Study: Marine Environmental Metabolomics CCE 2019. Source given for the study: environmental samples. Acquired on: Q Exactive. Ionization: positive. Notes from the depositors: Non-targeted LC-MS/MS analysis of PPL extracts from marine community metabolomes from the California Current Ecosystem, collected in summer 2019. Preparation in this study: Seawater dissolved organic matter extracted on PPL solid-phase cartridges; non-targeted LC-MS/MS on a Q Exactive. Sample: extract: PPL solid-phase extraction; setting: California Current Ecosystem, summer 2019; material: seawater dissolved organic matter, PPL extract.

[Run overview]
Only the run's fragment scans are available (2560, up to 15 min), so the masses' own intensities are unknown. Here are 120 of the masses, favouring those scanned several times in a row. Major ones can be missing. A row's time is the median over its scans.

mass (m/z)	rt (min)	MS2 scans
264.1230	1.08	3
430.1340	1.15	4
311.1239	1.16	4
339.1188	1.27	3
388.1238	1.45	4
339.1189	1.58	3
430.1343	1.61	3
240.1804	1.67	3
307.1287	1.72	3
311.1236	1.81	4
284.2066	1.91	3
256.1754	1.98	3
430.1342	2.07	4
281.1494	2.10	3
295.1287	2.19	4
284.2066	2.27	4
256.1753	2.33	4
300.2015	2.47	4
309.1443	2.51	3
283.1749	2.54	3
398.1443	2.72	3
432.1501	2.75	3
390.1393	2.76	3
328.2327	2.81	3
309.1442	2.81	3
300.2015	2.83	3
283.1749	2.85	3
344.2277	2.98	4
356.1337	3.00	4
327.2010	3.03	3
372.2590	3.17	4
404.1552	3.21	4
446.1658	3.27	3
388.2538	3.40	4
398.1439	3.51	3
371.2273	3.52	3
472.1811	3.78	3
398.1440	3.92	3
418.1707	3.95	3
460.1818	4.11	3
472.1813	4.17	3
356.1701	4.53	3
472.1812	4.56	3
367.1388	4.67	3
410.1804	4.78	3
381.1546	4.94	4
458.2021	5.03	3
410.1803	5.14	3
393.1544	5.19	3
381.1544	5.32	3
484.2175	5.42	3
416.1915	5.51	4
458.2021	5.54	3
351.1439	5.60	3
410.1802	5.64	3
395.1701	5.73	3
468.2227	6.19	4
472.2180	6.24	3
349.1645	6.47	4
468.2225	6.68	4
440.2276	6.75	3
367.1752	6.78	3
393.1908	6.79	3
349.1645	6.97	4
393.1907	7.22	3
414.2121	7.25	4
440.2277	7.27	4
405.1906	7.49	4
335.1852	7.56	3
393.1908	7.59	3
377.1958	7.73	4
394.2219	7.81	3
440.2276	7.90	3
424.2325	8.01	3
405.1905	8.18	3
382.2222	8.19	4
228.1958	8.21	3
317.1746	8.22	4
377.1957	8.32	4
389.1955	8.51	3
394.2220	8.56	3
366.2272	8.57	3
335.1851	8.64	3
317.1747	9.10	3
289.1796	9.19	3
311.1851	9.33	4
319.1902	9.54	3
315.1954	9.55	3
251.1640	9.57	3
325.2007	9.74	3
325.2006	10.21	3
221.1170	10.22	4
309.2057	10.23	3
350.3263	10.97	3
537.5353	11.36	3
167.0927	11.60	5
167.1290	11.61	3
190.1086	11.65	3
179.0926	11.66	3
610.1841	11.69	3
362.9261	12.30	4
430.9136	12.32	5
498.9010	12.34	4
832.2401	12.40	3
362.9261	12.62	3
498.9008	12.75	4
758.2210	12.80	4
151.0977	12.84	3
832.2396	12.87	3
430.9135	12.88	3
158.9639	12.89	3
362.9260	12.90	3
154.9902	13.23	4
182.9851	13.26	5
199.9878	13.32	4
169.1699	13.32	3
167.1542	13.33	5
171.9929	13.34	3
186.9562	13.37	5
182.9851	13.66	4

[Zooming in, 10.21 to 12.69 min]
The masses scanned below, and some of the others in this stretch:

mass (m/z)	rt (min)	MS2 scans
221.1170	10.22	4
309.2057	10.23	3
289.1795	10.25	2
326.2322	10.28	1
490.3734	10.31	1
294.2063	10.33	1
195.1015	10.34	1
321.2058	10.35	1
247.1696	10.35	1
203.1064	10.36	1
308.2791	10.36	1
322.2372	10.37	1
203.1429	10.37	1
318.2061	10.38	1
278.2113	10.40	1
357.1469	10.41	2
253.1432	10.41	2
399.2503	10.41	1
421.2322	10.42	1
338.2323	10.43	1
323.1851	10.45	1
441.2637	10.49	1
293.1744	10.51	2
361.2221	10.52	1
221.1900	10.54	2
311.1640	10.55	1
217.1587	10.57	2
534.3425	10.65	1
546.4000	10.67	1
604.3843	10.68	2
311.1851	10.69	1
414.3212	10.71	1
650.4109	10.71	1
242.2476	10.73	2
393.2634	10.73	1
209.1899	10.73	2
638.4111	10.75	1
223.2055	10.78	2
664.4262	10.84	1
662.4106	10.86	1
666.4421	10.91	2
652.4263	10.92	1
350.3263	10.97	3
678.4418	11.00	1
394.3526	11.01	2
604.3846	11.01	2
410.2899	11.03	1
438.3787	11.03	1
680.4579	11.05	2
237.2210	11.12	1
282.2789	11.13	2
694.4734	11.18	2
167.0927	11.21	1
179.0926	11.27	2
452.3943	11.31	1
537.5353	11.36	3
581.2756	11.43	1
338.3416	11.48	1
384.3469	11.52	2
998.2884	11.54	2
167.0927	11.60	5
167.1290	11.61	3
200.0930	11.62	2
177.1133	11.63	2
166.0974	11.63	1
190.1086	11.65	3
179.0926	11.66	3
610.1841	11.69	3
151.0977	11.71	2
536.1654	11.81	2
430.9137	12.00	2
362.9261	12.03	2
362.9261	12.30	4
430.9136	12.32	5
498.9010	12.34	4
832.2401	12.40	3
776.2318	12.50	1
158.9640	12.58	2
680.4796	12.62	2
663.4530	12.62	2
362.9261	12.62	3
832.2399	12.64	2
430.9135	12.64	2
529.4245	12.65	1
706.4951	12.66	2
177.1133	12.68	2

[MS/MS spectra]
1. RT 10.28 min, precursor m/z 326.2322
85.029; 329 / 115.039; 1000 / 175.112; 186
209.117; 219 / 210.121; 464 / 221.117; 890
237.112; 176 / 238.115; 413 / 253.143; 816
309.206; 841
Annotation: Tentative composition C18H32NO4+.

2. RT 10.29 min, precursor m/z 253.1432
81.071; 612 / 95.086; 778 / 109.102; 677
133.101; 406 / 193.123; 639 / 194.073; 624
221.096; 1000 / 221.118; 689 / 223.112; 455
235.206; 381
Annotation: Tentative composition C14H21O4+. (p = 0.84).
Annotated peaks: m/z 81.071 C6H9+ loss of C8H12O4; m/z 95.086 C7H11+ loss of C7H10O4; m/z 109.102 C8H13+ loss of C6H8O4; m/z 133.101 C10H13+ loss of C4H8O4; m/z 193.123 C12H17O2+ loss of C2H4O2; m/z 221.118 C13H17O3+ loss of CH4O

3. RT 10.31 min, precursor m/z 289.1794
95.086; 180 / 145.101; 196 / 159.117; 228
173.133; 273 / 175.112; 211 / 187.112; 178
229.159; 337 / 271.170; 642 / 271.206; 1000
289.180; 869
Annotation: Composition C18H25O3+; not identified further. (p = 0.97).
Annotated peaks: m/z 95.086 C7H11+ loss of C11H14O3; m/z 145.101 C11H13+ loss of C7H12O3; m/z 159.117 C12H15+ loss of C6H10O3; m/z 173.133 C13H17+ loss of C5H8O3; m/z 175.112 C12H15O+ loss of C6H10O2; m/z 187.112 C13H15O+ loss of C5H10O2; m/z 229.159 C16H21O+ loss of C2H4O2; m/z 271.170 C18H23O2+ loss of H2O; m/z 289.180 C18H25O3+ precursor

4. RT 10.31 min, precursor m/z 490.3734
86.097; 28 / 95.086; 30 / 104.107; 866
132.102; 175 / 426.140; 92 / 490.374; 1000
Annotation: [M+H]+ of C26H51NO7; probably LDGCC 16:0, CCCCCCCCCCCCCCCC(=O)OCC(O)COC(OCC[N+](C)(C)C)C(=O)[O-] or a near isomer. (p = 0.81).
Annotated peaks: m/z 104.107 C5H14NO+; m/z 132.102 C6H14NO2+; m/z 490.374 C26H52NO7+ precursor

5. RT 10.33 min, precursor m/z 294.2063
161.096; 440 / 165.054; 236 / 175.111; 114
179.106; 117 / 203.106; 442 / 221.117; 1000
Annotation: Composition C17H28NO3+; not identified further. A better scan would help confirm this.

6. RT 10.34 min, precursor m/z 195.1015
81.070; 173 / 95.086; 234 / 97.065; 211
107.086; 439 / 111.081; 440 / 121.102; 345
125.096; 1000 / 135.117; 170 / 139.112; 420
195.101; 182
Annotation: Composition C11H15O3+; not identified further. (p = 1.00).
Annotated peaks: m/z 81.070 C6H9+ loss of C5H6O3; m/z 95.086 C7H11+ loss of C4H4O3; m/z 97.065 C6H9O+ loss of C5H6O2; m/z 107.086 C8H11+ loss of C3H4O3; m/z 111.081 C7H11O+ loss of C4H4O2; m/z 121.102 C9H13+ loss of C2H2O3; m/z 125.096 C8H13O+ loss of C3H2O2; m/z 139.112 C9H15O+ loss of C2O2; m/z 195.101 C11H15O3+ precursor

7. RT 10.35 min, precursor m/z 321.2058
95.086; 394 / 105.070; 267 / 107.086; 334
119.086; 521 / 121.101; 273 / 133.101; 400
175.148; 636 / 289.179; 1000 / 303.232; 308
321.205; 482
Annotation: C19H29O4+; most likely C19H28O4 as [M+H]+. No structure assigned. (p = 0.83).
Annotated peaks: m/z 95.086 C7H11+; m/z 105.070 C8H9+; m/z 107.086 C8H11+; m/z 119.086 C9H11+; m/z 121.101 C9H13+; m/z 133.101 C10H13+ loss of C9H16O4; m/z 175.148 C13H19+ loss of C6H10O4; m/z 321.205 C19H29O4+ precursor

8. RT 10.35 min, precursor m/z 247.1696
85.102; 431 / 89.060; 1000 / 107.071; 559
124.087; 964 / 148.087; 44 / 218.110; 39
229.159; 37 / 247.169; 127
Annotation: Composition C16H23O2+; not identified further.

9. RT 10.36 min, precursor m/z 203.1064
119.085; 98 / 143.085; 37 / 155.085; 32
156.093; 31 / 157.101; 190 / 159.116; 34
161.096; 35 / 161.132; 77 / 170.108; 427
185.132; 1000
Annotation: Composition C13H15O2+; not identified further. A better scan would help confirm this.

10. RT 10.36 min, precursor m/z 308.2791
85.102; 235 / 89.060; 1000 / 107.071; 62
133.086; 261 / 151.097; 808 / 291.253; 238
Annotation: Tentatively 2-[2-(2-decoxyethoxy)ethoxy]ethanol, CCCCCCCCCCOCCOCCOCCO or a related isomer (C16H34O4, [M+NH4]+). (p = 0.56). Class: Organooxygen compounds.
Annotated peaks: m/z 85.102 C6H13+; m/z 107.071 C4H11O3+; m/z 151.097 C6H15O4+ loss of C10H23N; m/z 291.253 C16H35O4+ loss of NH3

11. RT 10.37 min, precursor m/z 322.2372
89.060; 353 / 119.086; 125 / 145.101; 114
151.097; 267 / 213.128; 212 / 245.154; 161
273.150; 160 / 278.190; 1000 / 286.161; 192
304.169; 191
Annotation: C19H32NO3+; most likely C19H28O3 as [M+NH4]+. No structure assigned.

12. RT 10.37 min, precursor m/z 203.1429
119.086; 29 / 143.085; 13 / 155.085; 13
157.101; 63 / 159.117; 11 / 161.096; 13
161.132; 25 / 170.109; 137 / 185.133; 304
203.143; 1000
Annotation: C14H19O+; most likely C14H18O as [M+H]+. No structure assigned. (p = 0.72).
Annotated peaks: m/z 119.086 C9H11+ loss of C5H8O; m/z 143.085 C11H11+ loss of C3H8O; m/z 155.085 C12H11+; m/z 157.101 C12H13+ loss of C2H6O; m/z 161.096 C11H13O+ loss of C3H6; m/z 161.132 C12H17+ loss of C2H2O; m/z 170.109 C13H14+•; m/z 185.133 C14H17+ loss of H2O; m/z 203.143 C14H19O+ precursor

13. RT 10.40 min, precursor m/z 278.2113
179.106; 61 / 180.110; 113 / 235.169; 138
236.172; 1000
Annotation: Tentative composition C17H28NO2+. A better scan would help confirm this. Much of the strong signal is not assigned to this ion.

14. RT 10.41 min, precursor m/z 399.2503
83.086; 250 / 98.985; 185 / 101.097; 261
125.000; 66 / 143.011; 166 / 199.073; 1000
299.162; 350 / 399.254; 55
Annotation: Neutral formula C18H39O7P ([M+H]+); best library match Tri(butoxyethyl)phosphate, SMILES CCCCOCCOP(=O)(OCCOCCCC)OCCOCCCC.
Annotated peaks: m/z 83.086 C6H11+; m/z 98.985 H4O4P+; m/z 101.097 C6H13O+ from *CCOCCCC; m/z 125.000 C2H6O4P+; m/z 143.011 C2H8O5P+; m/z 199.073 C6H16O5P+; m/z 299.162 C12H28O6P+ from *OP(=O)(OCCOCCCC)OCCOCCCC; m/z 399.254 C18H40O7P+ precursor

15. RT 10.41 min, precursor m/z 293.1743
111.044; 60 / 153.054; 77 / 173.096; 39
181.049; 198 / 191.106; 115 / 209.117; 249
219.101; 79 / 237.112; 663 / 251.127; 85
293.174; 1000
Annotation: C17H25O4+; most likely C17H24O4 as [M+H]+. No structure assigned.

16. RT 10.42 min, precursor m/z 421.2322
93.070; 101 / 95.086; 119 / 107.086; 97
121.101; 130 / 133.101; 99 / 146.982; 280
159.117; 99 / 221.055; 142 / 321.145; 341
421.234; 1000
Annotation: Elutes with scan 14, and together they fit one molecule, C18H39O7P, as [M+H]+ there and [M+Na]+ here. [M+Na]+ of C18H39O7P; best candidate, uncertain: Tri(butoxyethyl)phosphate, CCCCOCCOP(=O)(OCCOCCCC)OCCOCCCC. (p = 0.62).
Annotated peaks: m/z 93.070 C7H9+; m/z 95.086 C7H11+; m/z 107.086 C8H11+; m/z 121.101 C9H13+; m/z 133.101 C10H13+; m/z 146.982 C2H5NaO4P+; m/z 159.117 C12H15+; m/z 221.055 C6H15NaO5P+; m/z 321.145 C12H27NaO6P+ loss of C6H12O; m/z 421.234 C18H39NaO7P+ precursor
Structure candidates for C18H39O7P [M+Na]+, most likely first: 62% Tri(butoxyethyl)phosphate, CCCCOCCOP(=O)(OCCOCCCC)OCCOCCCC; 38% not listed

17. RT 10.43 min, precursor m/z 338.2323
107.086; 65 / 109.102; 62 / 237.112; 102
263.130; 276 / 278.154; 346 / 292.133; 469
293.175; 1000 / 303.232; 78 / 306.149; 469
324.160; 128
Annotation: C19H32NO4+; most likely C19H28O4 as [M+NH4]+. No structure assigned.

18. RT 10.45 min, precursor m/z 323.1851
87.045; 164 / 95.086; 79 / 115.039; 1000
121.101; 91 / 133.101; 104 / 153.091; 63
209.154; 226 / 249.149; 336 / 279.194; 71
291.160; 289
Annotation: C18H27O5+; most likely C18H26O5 as [M+H]+. No structure assigned. (p = 0.84).
Annotated peaks: m/z 87.045 C4H7O2+; m/z 95.086 C7H11+; m/z 115.039 C5H7O3+; m/z 121.101 C9H13+; m/z 133.101 C10H13+ loss of C8H14O5; m/z 153.091 C9H13O2+ loss of C9H14O3; m/z 209.154 C13H21O2+ loss of C5H6O3; m/z 249.149 C15H21O3+ loss of C3H6O2; m/z 291.160 C17H23O4+ loss of CH4O

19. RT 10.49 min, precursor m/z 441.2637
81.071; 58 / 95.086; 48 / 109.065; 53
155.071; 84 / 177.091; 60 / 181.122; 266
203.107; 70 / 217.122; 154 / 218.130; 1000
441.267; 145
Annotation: Composition C27H37O5+; not identified further. (p = 0.91).
Annotated peaks: m/z 81.071 C6H9+; m/z 95.086 C7H11+; m/z 109.065 C7H9O+; m/z 155.071 C8H11O3+; m/z 177.091 C11H13O2+; m/z 181.122 C11H17O2+; m/z 203.107 C13H15O2+; m/z 217.122 C14H17O2+; m/z 218.130 C14H18O2+•; m/z 441.267 C27H37O5+ precursor

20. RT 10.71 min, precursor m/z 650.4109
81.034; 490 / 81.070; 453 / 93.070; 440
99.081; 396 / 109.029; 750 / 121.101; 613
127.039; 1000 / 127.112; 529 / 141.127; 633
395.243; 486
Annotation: Tentative composition C32H60NO12+. (p = 0.59).
Annotated peaks: m/z 81.034 C5H5O+; m/z 81.070 C6H9+; m/z 93.070 C7H9+; m/z 99.081 C6H11O+; m/z 109.029 C6H5O2+; m/z 121.101 C9H13+; m/z 127.039 C6H7O3+; m/z 127.112 C8H15O+; m/z 141.127 C9H17O+

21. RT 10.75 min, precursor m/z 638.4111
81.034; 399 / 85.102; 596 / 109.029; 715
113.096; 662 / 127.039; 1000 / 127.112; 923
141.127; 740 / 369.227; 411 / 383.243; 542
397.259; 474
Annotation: Tentative composition C31H60NO12+. (p = 0.57).
Annotated peaks: m/z 81.034 C5H5O+; m/z 85.102 C6H13+; m/z 109.029 C6H5O2+; m/z 113.096 C7H13O+; m/z 127.039 C6H7O3+; m/z 127.112 C8H15O+; m/z 141.127 C9H17O+
Structure candidates for C31H56O12 [M+NH4]+, most likely first: 37% CCCCCCCCC=CCCCCCCC(C)C(=O)OC1C(O)C(CO)OC1(CO)OC1OC(CO)C(O)C(O)C1O; 4% CCCCCCCCC=CCCCCCCC(C)C(=O)OCC1(OC2OC(CO)C(O)C(O)C2O)OC(CO)C(O)C1O; 59% not listed

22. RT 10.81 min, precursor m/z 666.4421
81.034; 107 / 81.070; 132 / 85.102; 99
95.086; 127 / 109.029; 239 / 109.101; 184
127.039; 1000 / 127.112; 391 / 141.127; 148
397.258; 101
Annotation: C33H64NO12+; most likely C33H60O12 as [M+NH4]+. No structure assigned. (p = 0.99).
Annotated peaks: m/z 81.034 C5H5O+; m/z 81.070 C6H9+; m/z 85.102 C6H13+; m/z 95.086 C7H11+; m/z 109.029 C6H5O2+; m/z 109.101 C8H13+; m/z 127.039 C6H7O3+; m/z 127.112 C8H15O+; m/z 141.127 C9H17O+

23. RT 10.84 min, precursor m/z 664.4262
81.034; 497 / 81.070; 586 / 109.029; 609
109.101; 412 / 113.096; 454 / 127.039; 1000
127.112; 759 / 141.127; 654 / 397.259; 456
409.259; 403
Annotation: Tentative composition C33H62NO12+. (p = 0.73).
Annotated peaks: m/z 81.034 C5H5O+; m/z 81.070 C6H9+; m/z 109.029 C6H5O2+; m/z 109.101 C8H13+; m/z 113.096 C7H13O+; m/z 127.039 C6H7O3+; m/z 127.112 C8H15O+; m/z 141.127 C9H17O+; m/z 397.259 C22H37O6+

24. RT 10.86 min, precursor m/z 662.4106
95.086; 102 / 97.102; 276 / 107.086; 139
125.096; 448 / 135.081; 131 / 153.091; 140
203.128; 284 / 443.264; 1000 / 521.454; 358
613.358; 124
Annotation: C33H60NO12+; most likely C33H56O12 as [M+NH4]+. No structure assigned. (p = 0.97).
Annotated peaks: m/z 95.086 C7H11+; m/z 97.102 C7H13+; m/z 107.086 C8H11+; m/z 125.096 C8H13O+; m/z 135.081 C9H11O+; m/z 153.091 C9H13O2+; m/z 203.128 C10H19O4+
Structure candidates for C33H56O12 [M+NH4]+, most likely first: 17% COC(=O)CCCCCCCC(=O)OCC(COC(=O)CCCCCCCC(=O)OC)OC(=O)CCCCCCCC(=O)OC (in silico); 83% not listed

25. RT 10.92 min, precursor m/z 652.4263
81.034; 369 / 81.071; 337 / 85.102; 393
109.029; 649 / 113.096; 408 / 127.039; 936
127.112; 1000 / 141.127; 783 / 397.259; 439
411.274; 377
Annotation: Tentative composition C32H62NO12+. (p = 0.59).
Annotated peaks: m/z 81.034 C5H5O+; m/z 81.071 C6H9+; m/z 85.102 C6H13+; m/z 109.029 C6H5O2+; m/z 113.096 C7H13O+; m/z 127.039 C6H7O3+; m/z 127.112 C8H15O+; m/z 141.127 C9H17O+

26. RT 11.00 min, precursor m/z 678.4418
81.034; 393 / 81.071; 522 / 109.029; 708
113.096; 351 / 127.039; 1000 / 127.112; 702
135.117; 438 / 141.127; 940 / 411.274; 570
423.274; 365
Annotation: Tentative composition C34H64NO12+. (p = 0.57).
Annotated peaks: m/z 81.034 C5H5O+; m/z 81.071 C6H9+; m/z 109.029 C6H5O2+; m/z 113.096 C7H13O+; m/z 127.039 C6H7O3+; m/z 127.112 C8H15O+; m/z 135.117 C10H15+; m/z 141.127 C9H17O+; m/z 411.274 C23H39O6+

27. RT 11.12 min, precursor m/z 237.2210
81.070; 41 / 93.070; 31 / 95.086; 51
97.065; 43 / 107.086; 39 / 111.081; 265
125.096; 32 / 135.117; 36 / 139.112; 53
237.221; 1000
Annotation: C16H29O+; most likely C16H28O as [M+H]+. No structure assigned. (p = 0.91).
Annotated peaks: m/z 81.070 C6H9+ loss of C10H20O; m/z 93.070 C7H9+ loss of C9H20O; m/z 95.086 C7H11+ loss of C9H18O; m/z 97.065 C6H9O+ loss of C10H20; m/z 107.086 C8H11+ loss of C8H18O; m/z 111.081 C7H11O+ loss of C9H18; m/z 125.096 C8H13O+ loss of C8H16; m/z 135.117 C10H15+ loss of C6H14O; m/z 139.112 C9H15O+ loss of C7H14; m/z 237.221 C16H29O+ precursor

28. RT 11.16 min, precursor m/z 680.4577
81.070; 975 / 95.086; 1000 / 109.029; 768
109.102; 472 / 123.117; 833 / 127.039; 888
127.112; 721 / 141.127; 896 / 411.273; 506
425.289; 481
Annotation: C34H66NO12+; most likely C34H62O12 as [M+NH4]+. No structure assigned. (p = 0.99).
Annotated peaks: m/z 81.070 C6H9+; m/z 95.086 C7H11+; m/z 109.029 C6H5O2+; m/z 109.102 C8H13+; m/z 123.117 C9H15+; m/z 127.039 C6H7O3+; m/z 127.112 C8H15O+; m/z 141.127 C9H17O+

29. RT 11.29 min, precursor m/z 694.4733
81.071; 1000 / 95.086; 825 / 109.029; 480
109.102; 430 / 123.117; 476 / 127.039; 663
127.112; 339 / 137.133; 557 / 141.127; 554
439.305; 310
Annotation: Low-mass fragments fit 141.127 C9H17O+, 137.133 C10H17+, 127.039 C6H7O3+, 123.117 C9H15+, 109.102 C8H13+, 109.029 C6H5O2+, 95.086 C7H11+, 81.071 C6H9+.

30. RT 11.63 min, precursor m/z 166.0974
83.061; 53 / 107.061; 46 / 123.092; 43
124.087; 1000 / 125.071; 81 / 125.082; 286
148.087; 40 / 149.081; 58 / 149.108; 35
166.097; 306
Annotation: Composition C8H12N3O+; not identified further. (p = 0.99).
Annotated peaks: m/z 83.061 C4H7N2+ loss of C4H5NO; m/z 107.061 C6H7N2+ loss of C2H5NO; m/z 123.092 C7H11N2+ loss of HNCO; m/z 124.087 C6H10N3+ loss of C2H2O; m/z 125.071 C6H9N2O+ loss of C2H3N; m/z 148.087 C8H10N3+ loss of H2O; m/z 166.097 C8H12N3O+ precursor

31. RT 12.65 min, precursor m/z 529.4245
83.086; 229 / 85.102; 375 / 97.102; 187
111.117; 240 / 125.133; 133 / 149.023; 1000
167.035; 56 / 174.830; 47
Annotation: Composition C34H57O4+; not identified further. (p = 1.00). Class: Benzene and substituted derivatives.
Annotated peaks: m/z 83.086 C6H11+; m/z 85.102 C6H13+; m/z 97.102 C7H13+; m/z 111.117 C8H15+; m/z 125.133 C9H17+; m/z 149.023 C8H5O3+; m/z 167.035 C8H7O4+

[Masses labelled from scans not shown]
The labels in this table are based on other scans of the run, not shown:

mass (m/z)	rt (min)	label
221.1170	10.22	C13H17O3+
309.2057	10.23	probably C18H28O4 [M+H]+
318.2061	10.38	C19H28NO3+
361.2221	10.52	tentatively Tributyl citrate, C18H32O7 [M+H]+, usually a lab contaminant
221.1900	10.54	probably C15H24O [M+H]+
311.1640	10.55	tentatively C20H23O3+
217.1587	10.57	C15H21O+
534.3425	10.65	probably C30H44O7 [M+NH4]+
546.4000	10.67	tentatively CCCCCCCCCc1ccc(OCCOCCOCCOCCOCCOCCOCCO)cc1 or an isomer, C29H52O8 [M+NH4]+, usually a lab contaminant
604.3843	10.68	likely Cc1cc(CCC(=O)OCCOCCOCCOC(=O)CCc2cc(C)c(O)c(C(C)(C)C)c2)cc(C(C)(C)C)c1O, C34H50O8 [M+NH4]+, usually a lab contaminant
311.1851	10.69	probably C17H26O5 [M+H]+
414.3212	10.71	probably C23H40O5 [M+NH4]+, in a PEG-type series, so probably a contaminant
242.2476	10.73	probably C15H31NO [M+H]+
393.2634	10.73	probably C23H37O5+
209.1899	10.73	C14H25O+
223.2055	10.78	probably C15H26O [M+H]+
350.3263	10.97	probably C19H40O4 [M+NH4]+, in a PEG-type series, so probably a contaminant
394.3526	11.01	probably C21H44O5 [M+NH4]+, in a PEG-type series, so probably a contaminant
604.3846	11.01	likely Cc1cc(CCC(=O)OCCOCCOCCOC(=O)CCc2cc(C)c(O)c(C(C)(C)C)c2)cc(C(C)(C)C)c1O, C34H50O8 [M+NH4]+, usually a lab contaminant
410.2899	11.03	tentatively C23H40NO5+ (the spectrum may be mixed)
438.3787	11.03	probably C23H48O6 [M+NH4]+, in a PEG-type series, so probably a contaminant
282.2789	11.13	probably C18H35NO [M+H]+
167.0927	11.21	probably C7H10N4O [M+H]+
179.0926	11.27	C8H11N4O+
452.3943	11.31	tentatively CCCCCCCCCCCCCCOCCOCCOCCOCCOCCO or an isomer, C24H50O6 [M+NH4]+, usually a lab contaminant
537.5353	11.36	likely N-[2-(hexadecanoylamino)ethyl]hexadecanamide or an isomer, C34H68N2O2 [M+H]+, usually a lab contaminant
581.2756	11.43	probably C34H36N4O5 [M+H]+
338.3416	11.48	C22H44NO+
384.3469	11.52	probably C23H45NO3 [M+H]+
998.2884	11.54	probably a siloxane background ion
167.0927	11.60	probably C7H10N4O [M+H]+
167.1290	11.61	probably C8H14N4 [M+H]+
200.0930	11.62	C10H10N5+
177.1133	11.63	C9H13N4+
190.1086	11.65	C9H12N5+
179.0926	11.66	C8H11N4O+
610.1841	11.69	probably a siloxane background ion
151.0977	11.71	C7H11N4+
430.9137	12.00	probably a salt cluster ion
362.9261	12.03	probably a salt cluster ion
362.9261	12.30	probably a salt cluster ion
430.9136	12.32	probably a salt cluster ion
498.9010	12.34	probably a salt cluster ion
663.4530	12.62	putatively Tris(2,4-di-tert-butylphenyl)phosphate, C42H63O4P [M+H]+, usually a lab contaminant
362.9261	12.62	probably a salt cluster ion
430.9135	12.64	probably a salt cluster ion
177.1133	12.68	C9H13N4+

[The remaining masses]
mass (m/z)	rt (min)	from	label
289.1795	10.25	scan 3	C18H25O3+
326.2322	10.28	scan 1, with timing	probably [M+NH4]+ of the molecule that gives 309.2057 (C18H28O4)
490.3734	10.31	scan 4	likely LDGCC 16:0 or an isomer, C26H51NO7 [M+H]+
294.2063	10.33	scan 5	probably C17H28NO3+
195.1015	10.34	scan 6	C11H15O3+
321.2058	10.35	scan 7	probably C19H28O4 [M+H]+
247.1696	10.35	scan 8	probably C16H23O2+
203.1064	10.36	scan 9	probably C13H15O2+
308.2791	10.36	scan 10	tentatively 2-[2-(2-decoxyethoxy)ethoxy]ethanol or an isomer, C16H34O4 [M+NH4]+, usually a lab contaminant
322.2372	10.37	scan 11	probably C19H28O3 [M+NH4]+
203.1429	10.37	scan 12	probably C14H18O [M+H]+
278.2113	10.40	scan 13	tentatively C17H28NO2+ (the spectrum may be mixed)
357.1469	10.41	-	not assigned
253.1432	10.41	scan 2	tentatively C14H21O4+
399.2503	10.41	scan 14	putatively Tri(butoxyethyl)phosphate, C18H39O7P [M+H]+, usually a lab contaminant
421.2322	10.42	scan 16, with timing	probably [M+Na]+ of the molecule that gives 399.2503 (putatively Tri(butoxyethyl)phosphate), usually a lab contaminant
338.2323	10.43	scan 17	probably C19H28O4 [M+NH4]+
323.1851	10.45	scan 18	probably C18H26O5 [M+H]+
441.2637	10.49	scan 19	C27H37O5+
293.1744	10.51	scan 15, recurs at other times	probably C17H24O4 [M+H]+ (perhaps background, or a peak's tail)
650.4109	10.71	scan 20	tentatively C32H60NO12+
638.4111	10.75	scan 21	tentatively C31H60NO12+
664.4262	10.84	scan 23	tentatively C33H62NO12+
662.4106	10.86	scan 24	probably C33H56O12 [M+NH4]+
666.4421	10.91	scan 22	probably C33H60O12 [M+NH4]+
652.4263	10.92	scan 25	tentatively C32H62NO12+
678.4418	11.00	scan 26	tentatively C34H64NO12+
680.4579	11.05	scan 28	probably C34H62O12 [M+NH4]+
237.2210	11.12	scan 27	probably C16H28O [M+H]+
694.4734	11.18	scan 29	not assigned
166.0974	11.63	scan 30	C8H12N3O+
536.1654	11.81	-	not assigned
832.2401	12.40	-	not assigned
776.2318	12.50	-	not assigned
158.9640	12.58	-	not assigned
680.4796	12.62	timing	probably [M+NH4]+ of the molecule that gives 663.4530 (putatively Tris(2,4-di-tert-butylphenyl)phosphate), usually a lab contaminant
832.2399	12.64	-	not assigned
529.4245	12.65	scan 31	C34H57O4+
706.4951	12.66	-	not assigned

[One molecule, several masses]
- At 10.23 min, 2 masses probably come from one molecule, C18H28O4: 309.2057 [M+H]+ and 326.2322 [M+NH4]+.
- At 10.41 min, 2 masses probably come from one molecule, putatively Tri(butoxyethyl)phosphate (C18H39O7P), usually a lab contaminant: 399.2503 [M+H]+ and 421.2322 [M+Na]+.
- At 12.62 min, 2 masses probably come from one molecule, putatively Tris(2,4-di-tert-butylphenyl)phosphate (C42H63O4P), usually a lab contaminant: 663.4530 [M+H]+ and 680.4796 [M+NH4]+.